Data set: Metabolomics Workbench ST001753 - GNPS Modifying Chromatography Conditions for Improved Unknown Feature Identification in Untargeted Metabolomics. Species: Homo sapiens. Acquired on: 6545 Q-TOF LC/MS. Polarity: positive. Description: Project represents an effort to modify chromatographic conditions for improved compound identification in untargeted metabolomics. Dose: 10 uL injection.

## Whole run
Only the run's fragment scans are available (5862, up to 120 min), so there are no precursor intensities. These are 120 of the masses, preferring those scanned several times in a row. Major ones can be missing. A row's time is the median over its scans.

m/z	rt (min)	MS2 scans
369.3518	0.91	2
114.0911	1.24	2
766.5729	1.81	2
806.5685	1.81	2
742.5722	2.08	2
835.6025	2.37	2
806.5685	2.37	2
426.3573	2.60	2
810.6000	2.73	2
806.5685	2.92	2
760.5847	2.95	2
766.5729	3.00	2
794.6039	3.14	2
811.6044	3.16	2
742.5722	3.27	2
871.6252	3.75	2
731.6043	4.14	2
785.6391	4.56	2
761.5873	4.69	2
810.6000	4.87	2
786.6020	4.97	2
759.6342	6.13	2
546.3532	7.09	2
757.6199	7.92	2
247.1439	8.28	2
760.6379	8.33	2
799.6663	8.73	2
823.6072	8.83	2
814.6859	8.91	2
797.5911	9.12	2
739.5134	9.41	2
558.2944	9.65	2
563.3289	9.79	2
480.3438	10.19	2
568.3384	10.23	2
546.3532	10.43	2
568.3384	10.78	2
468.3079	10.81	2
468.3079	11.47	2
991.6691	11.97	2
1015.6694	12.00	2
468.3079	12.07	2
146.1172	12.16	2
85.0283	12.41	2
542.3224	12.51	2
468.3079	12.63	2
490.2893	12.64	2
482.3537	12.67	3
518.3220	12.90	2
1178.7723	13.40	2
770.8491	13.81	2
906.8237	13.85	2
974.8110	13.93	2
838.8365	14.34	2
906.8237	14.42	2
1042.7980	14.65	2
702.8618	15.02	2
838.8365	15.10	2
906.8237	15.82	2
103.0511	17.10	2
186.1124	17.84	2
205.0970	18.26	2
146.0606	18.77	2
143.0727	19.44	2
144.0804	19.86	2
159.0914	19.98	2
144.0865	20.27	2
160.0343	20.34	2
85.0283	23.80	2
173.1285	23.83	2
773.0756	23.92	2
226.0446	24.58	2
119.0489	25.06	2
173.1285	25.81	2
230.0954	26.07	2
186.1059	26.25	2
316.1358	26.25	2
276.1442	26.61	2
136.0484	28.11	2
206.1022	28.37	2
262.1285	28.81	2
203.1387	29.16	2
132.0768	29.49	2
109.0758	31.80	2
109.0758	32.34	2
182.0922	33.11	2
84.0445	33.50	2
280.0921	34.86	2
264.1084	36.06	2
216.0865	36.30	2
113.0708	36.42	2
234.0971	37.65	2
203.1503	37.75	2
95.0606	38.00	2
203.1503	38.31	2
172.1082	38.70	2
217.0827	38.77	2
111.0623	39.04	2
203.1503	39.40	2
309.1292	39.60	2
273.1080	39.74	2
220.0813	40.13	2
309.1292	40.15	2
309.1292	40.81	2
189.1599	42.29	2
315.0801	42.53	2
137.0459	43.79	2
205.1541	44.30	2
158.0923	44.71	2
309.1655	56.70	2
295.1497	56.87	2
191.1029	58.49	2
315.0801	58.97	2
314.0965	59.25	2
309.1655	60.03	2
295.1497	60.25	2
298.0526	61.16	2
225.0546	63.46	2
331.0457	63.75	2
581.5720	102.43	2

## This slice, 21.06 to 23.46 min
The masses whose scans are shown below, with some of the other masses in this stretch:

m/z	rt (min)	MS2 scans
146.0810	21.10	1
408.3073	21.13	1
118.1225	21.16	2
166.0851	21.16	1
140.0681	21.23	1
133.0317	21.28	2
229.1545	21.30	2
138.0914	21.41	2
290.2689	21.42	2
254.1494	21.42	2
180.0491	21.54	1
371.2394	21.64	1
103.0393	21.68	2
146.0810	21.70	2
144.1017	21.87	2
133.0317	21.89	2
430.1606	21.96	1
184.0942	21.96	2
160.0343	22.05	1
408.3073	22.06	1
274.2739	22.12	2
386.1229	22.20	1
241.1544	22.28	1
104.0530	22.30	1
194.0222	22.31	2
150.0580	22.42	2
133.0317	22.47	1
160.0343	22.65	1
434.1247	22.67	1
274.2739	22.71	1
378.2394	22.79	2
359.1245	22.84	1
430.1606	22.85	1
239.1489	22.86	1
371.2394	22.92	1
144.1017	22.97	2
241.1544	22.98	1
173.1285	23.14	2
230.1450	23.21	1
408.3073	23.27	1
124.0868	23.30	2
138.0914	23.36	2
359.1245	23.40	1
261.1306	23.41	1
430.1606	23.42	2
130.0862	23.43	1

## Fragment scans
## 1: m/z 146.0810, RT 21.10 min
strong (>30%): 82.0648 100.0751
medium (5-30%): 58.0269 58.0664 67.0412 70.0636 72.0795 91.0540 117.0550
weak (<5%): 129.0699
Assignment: Fragments: 100.0751 C5H10NO+, 82.0648 C5H8N+. C6H12NO3+; most likely C6H11NO3 as [M+H]+. No structure assigned. Likely class: Carboxylic acids and derivatives.

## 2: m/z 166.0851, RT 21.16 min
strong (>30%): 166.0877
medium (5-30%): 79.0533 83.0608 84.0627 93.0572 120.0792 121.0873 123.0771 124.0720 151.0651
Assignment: Neutral losses: CH2O2 to 120.0792.

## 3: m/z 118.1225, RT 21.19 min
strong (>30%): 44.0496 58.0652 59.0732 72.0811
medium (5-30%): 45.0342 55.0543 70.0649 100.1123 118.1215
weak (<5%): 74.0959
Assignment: Neutral losses: H2O to 100.1123, C2H6O to 72.0811. Peaks explained: 72.0811 C4H10N+, 58.0652 C3H8N+, 44.0496 C2H6N+. Likely N,N-Diethylethanolamine, CCN(CC)CCO (C6H15NO, [M+H]+). Likely class: Organonitrogen compounds.
Ranked candidates for C6H15NO [M+H]+:
  N,N-Diethylethanolamine, CCN(CC)CCO, p=80%
  not listed, p=20%

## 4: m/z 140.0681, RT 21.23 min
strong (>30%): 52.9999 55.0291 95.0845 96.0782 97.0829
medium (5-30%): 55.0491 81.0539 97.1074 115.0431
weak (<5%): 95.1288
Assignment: Neutral losses: CO2 to 96.0782. Peaks explained: 96.0782 C4H11NNa+, 52.9999 CH2NaO+. Best ion formula, uncertain: C5H11NNaO2+. Much of the strong signal is not assigned to this ion.

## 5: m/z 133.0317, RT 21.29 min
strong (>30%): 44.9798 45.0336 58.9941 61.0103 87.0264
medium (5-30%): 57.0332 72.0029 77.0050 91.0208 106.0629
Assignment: Fragments: 87.0264 C4H7S+, 61.0103 C2H5S+, 58.9941 C2H3S+, 57.0332 C3H5O+, 45.0336 C2H5O+, 44.9798 CHS+. C5H9O2S+; most likely C5H8O2S as [M+H]+. No structure assigned.
Ranked candidates for C5H8O2S [M+H]+:
  3-methylsulfanyloxolan-2-one, CSC1CCOC1=O, p=23%
  not listed, p=77%

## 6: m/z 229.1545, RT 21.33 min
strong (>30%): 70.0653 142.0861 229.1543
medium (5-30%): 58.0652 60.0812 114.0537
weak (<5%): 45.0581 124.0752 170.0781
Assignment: Fragments: 142.0861 C7H12NO2+, 70.0653 C4H8N+, 60.0812 C3H10N+, 58.0652 C3H8N+. Likely Tmap, CC(C(=O)N1CCCC1C(=O)[O-])[N+](C)(C)C (C11H21N2O3, [M]+). Likely class: Carboxylic acids and derivatives.
Ranked candidates for C11H20N2O3 [M]+:
  Tmap, CC(C(=O)N1CCCC1C(=O)[O-])[N+](C)(C)C, p=70%
  not listed, p=30%

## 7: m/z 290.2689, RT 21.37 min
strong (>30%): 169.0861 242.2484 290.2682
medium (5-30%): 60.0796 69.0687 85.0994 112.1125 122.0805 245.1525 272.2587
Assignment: Neutral losses: H2O to 272.2587. Assigned product ions: 272.2587 C16H34NO2+, 242.2484 C15H32NO+, 122.0805 C4H12NO3+, 112.1125 C7H14N+. C16H36NO3+; most likely C16H35NO3 as [M+H]+. No structure assigned.
Ranked candidates for C16H32O3 [M+NH4]+:
  hydroxyhexadecanoate, CCCCCCCCCCCCCCC(O)C(=O)O, p=13%
  3-Hydroxyhexadecanoic acid, CCCCCCCCCCCCCC(O)CC(=O)O, p=3%
  4-hydroxy palmitic acid, CCCCCCCCCCCCC(O)CCC(=O)O, p=3%
  not listed, p=81%

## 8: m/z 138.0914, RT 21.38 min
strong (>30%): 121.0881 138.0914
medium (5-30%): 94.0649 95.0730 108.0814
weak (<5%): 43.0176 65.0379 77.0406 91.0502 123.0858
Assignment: Neutral losses: CH2O to 108.0814. Fragments: 108.0814 C7H10N+, 94.0649 C6H8N+, 65.0379 C5H5+. C8H12NO+; most likely C8H11NO as [M+H]+. No structure assigned.
Ranked candidates for C8H12NO [M]+:
  1-hydroxy-3,4,5-trimethylpyridin-1-ium, Cc1c[n+](O)cc(C)c1C, p=9%
  1-hydroxy-2,4,5-trimethylpyridin-1-ium, Cc1cc(C)[n+](O)cc1C, p=6%
  1-hydroxy-2,4,6-trimethylpyridin-1-ium, Cc1cc(C)[n+](O)c(C)c1, p=6%
  1-hydroxy-2,3,4-trimethylpyridin-1-ium, Cc1cc[n+](O)c(C)c1C, p=5%
  not listed, p=74%

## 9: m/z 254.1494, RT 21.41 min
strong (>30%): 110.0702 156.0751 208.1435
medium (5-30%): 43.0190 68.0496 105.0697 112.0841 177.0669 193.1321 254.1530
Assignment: Neutral losses: CH2O2 to 208.1435. C12H20N3O3+; most likely C12H19N3O3 as [M+H]+. No structure assigned. A better scan would help confirm this.
Ranked candidates for C12H19N3O3 [M+H]+:
  2-(hexanoylamino)-3-(1H-imidazol-5-yl)propanoic acid, CCCCCC(=O)NC(Cc1cnc[nH]1)C(=O)O, p=9%
  CC(C)CCC(=O)NC(Cc1cnc[nH]1)C(=O)O (in silico), p=7%
  2-(2-ethylbutanoylamino)-3-(1H-imidazol-5-yl)propanoic acid, CCC(CC)C(=O)NC(Cc1cnc[nH]1)C(=O)O, p=3%
  O=C(O)C(Cc1cnc[nH]1)NC1CCCCC1O, p=3%
  not listed, p=78%

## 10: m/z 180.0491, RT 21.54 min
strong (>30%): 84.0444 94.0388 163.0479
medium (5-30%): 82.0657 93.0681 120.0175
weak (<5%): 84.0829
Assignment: Small ions: 82.0657 C5H8N+.

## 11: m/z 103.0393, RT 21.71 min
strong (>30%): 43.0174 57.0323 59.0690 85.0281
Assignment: Composition C4H7O3+; not identified further. May be an in-source fragment.

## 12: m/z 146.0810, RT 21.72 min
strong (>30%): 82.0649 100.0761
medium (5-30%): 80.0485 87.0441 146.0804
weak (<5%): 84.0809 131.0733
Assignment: C6H12NO3+; most likely C6H11NO3 as [M+H]+. No structure assigned. Likely class: Carboxylic acids and derivatives.
Ranked candidates for C6H11NO3 [M+H]+:
  CN1CC(O)CC1C(=O)O, p=36%
  O=C(O)C1CCC(O)CN1, p=7%
  (4-hydroxy-1-methylpyrrolidin-2-yl) formate, CN1CC(O)CC1OC=O, p=4%
  not listed, p=53%

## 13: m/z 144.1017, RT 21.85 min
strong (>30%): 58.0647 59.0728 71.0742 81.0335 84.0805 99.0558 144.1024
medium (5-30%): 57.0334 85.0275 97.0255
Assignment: Peaks explained: 84.0805 C5H10N+, 81.0335 C5H5O+, 58.0647 C3H8N+. Composition C7H14NO2+; not identified further.

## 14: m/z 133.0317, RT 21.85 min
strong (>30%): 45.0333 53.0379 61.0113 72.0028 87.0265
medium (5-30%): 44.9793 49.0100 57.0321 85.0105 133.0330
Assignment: Neutral losses: CH2O2 to 87.0265. Peaks explained: 87.0265 C4H7S+, 61.0113 C2H5S+, 45.0333 C2H5O+. Best ion formula, uncertain: C5H9O2S+.
Ranked candidates for C5H8O2S [M+H]+:
  2,4-dimethyl-1,3-oxathiolan-5-one, CC1OC(=O)C(C)S1, p=13%
  THTC, O=C(O)C1CCCS1, p=4%
  not listed, p=83%

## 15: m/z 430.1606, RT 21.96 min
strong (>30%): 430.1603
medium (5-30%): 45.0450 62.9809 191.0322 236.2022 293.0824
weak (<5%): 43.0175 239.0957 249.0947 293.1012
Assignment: Small ions: 43.0175 C2H3O+.

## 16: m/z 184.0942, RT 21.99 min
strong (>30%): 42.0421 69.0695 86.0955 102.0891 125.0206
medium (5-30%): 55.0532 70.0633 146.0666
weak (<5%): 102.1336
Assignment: Neutral losses: C3H9N to 125.0206. Tentatively Carnitine, C[N+](C)(C)CC(O)CC(=O)O (C7H15NO3, [M+Na]+). A better scan would help confirm this.
Ranked candidates for C7H16NO3 [M+Na]+:
  Carnitine, C[N+](C)(C)CC(O)CC(=O)O, p=67%
  not listed, p=33%

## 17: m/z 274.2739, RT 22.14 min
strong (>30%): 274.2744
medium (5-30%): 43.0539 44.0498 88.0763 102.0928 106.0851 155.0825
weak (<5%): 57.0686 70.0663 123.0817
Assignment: [M+H]+ of C16H35NO2; a weak lead is Lauryldiethanolamine, CCCCCCCCCCCCN(CCO)CCO or something close to it.
Ranked candidates:
  Lauryldiethanolamine, CCCCCCCCCCCCN(CCO)CCO as [M+H]+, p=39%
  Palmitic acid, CCCCCCCCCCCCCCCC(=O)O as [M+NH4]+, p=39%
  not listed, p=22%

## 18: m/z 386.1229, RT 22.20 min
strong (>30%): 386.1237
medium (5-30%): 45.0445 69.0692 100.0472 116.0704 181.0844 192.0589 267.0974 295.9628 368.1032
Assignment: Small ions: 116.0704 C5H10NO2+, 69.0692 C5H9+.

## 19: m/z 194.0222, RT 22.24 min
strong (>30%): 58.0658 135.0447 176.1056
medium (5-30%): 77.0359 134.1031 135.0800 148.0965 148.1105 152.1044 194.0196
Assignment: Small ions: 58.0658 C3H8N+.

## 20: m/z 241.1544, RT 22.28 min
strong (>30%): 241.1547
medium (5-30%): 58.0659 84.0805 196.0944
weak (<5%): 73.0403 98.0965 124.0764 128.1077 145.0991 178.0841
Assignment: Best ion formula, uncertain: C12H21N2O3+. This spectrum alone may not be enough to confirm it.

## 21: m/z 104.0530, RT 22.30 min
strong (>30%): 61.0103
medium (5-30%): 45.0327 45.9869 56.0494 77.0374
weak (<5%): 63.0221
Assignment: Peaks explained: 61.0103 C2H5S+, 56.0494 C3H6N+. C4H10NS+; most likely C4H9NS as [M+H]+. No structure assigned.
Ranked candidates for C4H9NS [M+H]+:
  1-(methylsulfanylmethyl)aziridine, CSCN1CC1, p=9%
  CSCCC=N (in silico), p=5%
  2-(aziridin-1-yl)ethanethiol, SCCN1CC1, p=5%
  N-(methylsulfanylmethyl)ethenamine, C=CNCSC, p=3%
  not listed, p=78%

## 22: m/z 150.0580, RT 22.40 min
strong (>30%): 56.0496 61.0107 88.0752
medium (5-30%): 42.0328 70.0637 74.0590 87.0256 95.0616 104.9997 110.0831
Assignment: Neutral losses: C2H7N to 104.9997. Assigned ions: 61.0107 C2H5S+, 56.0496 C3H6N+. [M+H]+ of C5H11NO2S; a weak lead is Methionine, CSCCC(N)C(=O)O or something close to it. Likely class: Carboxylic acids and derivatives.
Ranked candidates for C5H11NO2S [M+H]+:
  Methionine, CSCCC(N)C(=O)O, p=43%
  not listed, p=57%

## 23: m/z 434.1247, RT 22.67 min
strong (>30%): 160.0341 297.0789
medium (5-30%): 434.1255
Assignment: Ranked ion formulas (unconfirmed): C19H25NNaO7S+, score 0.30.

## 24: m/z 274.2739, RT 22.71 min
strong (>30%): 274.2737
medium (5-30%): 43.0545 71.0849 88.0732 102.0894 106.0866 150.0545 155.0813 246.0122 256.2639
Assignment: Neutral losses: H2O to 256.2639. Composition C16H36NO2+; not identified further.

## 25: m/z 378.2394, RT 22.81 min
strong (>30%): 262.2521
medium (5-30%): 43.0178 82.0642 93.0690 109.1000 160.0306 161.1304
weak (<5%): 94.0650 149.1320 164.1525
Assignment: Assigned ions: 82.0642 C5H8N+, 43.0178 C2H3O+. Composition C18H37NO5P+; not identified further.

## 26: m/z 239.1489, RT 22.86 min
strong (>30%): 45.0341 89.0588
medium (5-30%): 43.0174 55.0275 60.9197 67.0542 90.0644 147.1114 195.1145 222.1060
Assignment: Assigned ions: 89.0588 C4H9O2+, 67.0542 C5H7+, 45.0341 C2H5O+. C10H23O6+; most likely C10H22O6 as [M+H]+. No structure assigned.
Ranked candidates for C10H22O6 [M+H]+:
  pentaethylene glycol, OCCOCCOCCOCCOCCO, p=49%
  not listed, p=51%

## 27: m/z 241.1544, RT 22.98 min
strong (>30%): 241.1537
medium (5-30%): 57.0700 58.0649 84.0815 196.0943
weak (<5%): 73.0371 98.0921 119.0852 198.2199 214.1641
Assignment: Best ion formula, uncertain: C12H21N2O3+. This spectrum alone may not be enough to confirm it.

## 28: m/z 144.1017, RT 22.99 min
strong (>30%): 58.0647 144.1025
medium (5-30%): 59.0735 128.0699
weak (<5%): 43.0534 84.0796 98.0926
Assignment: Fragments: 128.0699 C6H10NO2+, 58.0647 C3H8N+. Composition C7H14NO2+; not identified further.

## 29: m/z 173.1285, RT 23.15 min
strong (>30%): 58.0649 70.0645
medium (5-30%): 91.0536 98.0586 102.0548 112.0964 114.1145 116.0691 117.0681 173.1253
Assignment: C8H17N2O2+; most likely C8H16N2O2 as [M+H]+. No structure assigned. A better scan would help confirm this.
Ranked candidates for C8H16N2O2 [M+H]+:
  2-(1,4-dimethylpiperazin-2-yl)acetic acid, CN1CCN(C)C(CC(=O)O)C1, p=37%
  not listed, p=63%

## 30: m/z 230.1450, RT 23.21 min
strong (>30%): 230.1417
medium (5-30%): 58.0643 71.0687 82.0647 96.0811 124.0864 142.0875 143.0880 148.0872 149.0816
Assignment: No annotation.

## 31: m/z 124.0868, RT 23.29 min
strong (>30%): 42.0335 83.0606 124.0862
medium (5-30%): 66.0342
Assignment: Peaks explained: 83.0606 C4H7N2+, 66.0342 C4H4N+, 42.0335 C2H4N+. Composition C6H10N3+; not identified further.

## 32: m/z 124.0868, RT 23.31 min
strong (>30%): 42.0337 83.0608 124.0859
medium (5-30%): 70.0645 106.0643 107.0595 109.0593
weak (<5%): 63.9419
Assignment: Fragment formulas: 107.0595 C6H7N2+, 83.0608 C4H7N2+, 42.0337 C2H4N+. Composition C6H10N3+; not identified further.

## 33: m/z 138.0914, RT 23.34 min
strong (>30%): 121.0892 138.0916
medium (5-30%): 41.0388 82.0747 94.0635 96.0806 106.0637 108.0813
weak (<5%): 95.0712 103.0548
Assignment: Composition C8H12NO+; not identified further.
Ranked candidates for C8H12NO [M]+:
  1-hydroxy-3,4,5-trimethylpyridin-1-ium, Cc1c[n+](O)cc(C)c1C, p=18%
  1-hydroxy-2,3,6-trimethylpyridin-1-ium, Cc1ccc(C)[n+](O)c1C, p=10%
  1-hydroxy-2,3,4-trimethylpyridin-1-ium, Cc1cc[n+](O)c(C)c1C, p=8%
  1-hydroxy-2,4,6-trimethylpyridin-1-ium, Cc1cc(C)[n+](O)c(C)c1, p=4%
  1-hydroxy-2,4,5-trimethylpyridin-1-ium, Cc1cc(C)[n+](O)cc1C, p=3%
  not listed, p=57%

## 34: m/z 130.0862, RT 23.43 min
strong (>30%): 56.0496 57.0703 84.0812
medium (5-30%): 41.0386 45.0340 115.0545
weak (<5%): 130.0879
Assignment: Assigned ions: 84.0812 C5H10N+, 57.0703 C4H9+, 56.0496 C3H6N+. C6H12NO2+; most likely C6H11NO2 as [M+H]+. No structure assigned. Likely class: Carboxylic acids and derivatives.

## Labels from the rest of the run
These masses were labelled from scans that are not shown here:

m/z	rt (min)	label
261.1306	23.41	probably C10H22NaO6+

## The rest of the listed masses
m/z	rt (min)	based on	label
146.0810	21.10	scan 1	probably C6H11NO3 [M+H]+
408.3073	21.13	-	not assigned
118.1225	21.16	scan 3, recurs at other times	likely N,N-Diethylethanolamine, C6H15NO [M+H]+, usually a lab contaminant (perhaps background, or a peak's tail)
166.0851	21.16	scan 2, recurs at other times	not assigned (perhaps background, or a peak's tail)
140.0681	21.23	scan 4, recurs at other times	tentatively C5H11NNaO2+ (the spectrum may be mixed) (perhaps background, or a peak's tail)
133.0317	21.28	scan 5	probably C5H8O2S [M+H]+
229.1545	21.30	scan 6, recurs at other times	likely Tmap, C11H21N2O3 [M]+ (perhaps background, or a peak's tail)
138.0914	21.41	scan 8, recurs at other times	probably C8H11NO [M+H]+ (perhaps background, or a peak's tail)
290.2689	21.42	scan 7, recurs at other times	probably C16H35NO3 [M+H]+ (perhaps background, or a peak's tail)
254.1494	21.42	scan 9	probably C12H19N3O3 [M+H]+
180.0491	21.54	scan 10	not assigned
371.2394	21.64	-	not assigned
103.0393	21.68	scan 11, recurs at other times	probably C4H7O3+ (perhaps background, or a peak's tail)
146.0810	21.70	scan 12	probably C6H11NO3 [M+H]+
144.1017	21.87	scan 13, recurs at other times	C7H14NO2+ (perhaps background, or a peak's tail)
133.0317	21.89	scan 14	tentatively C5H9O2S+
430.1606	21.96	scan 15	not assigned
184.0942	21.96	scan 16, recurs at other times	tentatively Carnitine, C7H15NO3 [M+Na]+ (perhaps background, or a peak's tail)
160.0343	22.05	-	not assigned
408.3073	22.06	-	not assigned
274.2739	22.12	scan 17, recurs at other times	tentatively Lauryldiethanolamine or an isomer, C16H35NO2 [M+H]+, usually a lab contaminant (perhaps background, or a peak's tail)
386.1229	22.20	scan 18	not assigned
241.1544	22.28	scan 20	tentatively C12H21N2O3+
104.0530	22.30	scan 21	probably C4H9NS [M+H]+
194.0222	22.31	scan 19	not assigned
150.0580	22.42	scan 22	tentatively Methionine or an isomer, C5H11NO2S [M+H]+
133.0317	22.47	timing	probably [M+H-NH3]+ of the molecule that gives 150.0580 (tentatively Methionine or an isomer)
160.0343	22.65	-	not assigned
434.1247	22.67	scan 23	not assigned
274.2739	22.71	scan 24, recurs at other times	C16H36NO2+ (perhaps background, or a peak's tail)
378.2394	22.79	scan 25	probably C18H37NO5P+
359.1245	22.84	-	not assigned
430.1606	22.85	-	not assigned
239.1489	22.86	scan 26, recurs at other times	probably C10H22O6 [M+H]+ (perhaps background, or a peak's tail)
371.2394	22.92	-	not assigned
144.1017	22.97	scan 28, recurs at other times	C7H14NO2+ (perhaps background, or a peak's tail)
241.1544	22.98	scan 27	tentatively C12H21N2O3+
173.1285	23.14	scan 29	probably C8H16N2O2 [M+H]+
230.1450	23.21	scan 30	not assigned
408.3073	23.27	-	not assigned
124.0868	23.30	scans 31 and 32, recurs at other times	C6H10N3+ (perhaps background, or a peak's tail)
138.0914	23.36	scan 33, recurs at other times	C8H12NO+ (perhaps background, or a peak's tail)
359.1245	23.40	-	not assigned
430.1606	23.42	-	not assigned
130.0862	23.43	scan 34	probably C6H11NO2 [M+H]+

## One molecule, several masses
- At 22.42 min, 2 masses probably come from one molecule, tentatively Methionine or an isomer (C5H11NO2S): 150.0580 [M+H]+ and 133.0317 [M+H-NH3]+.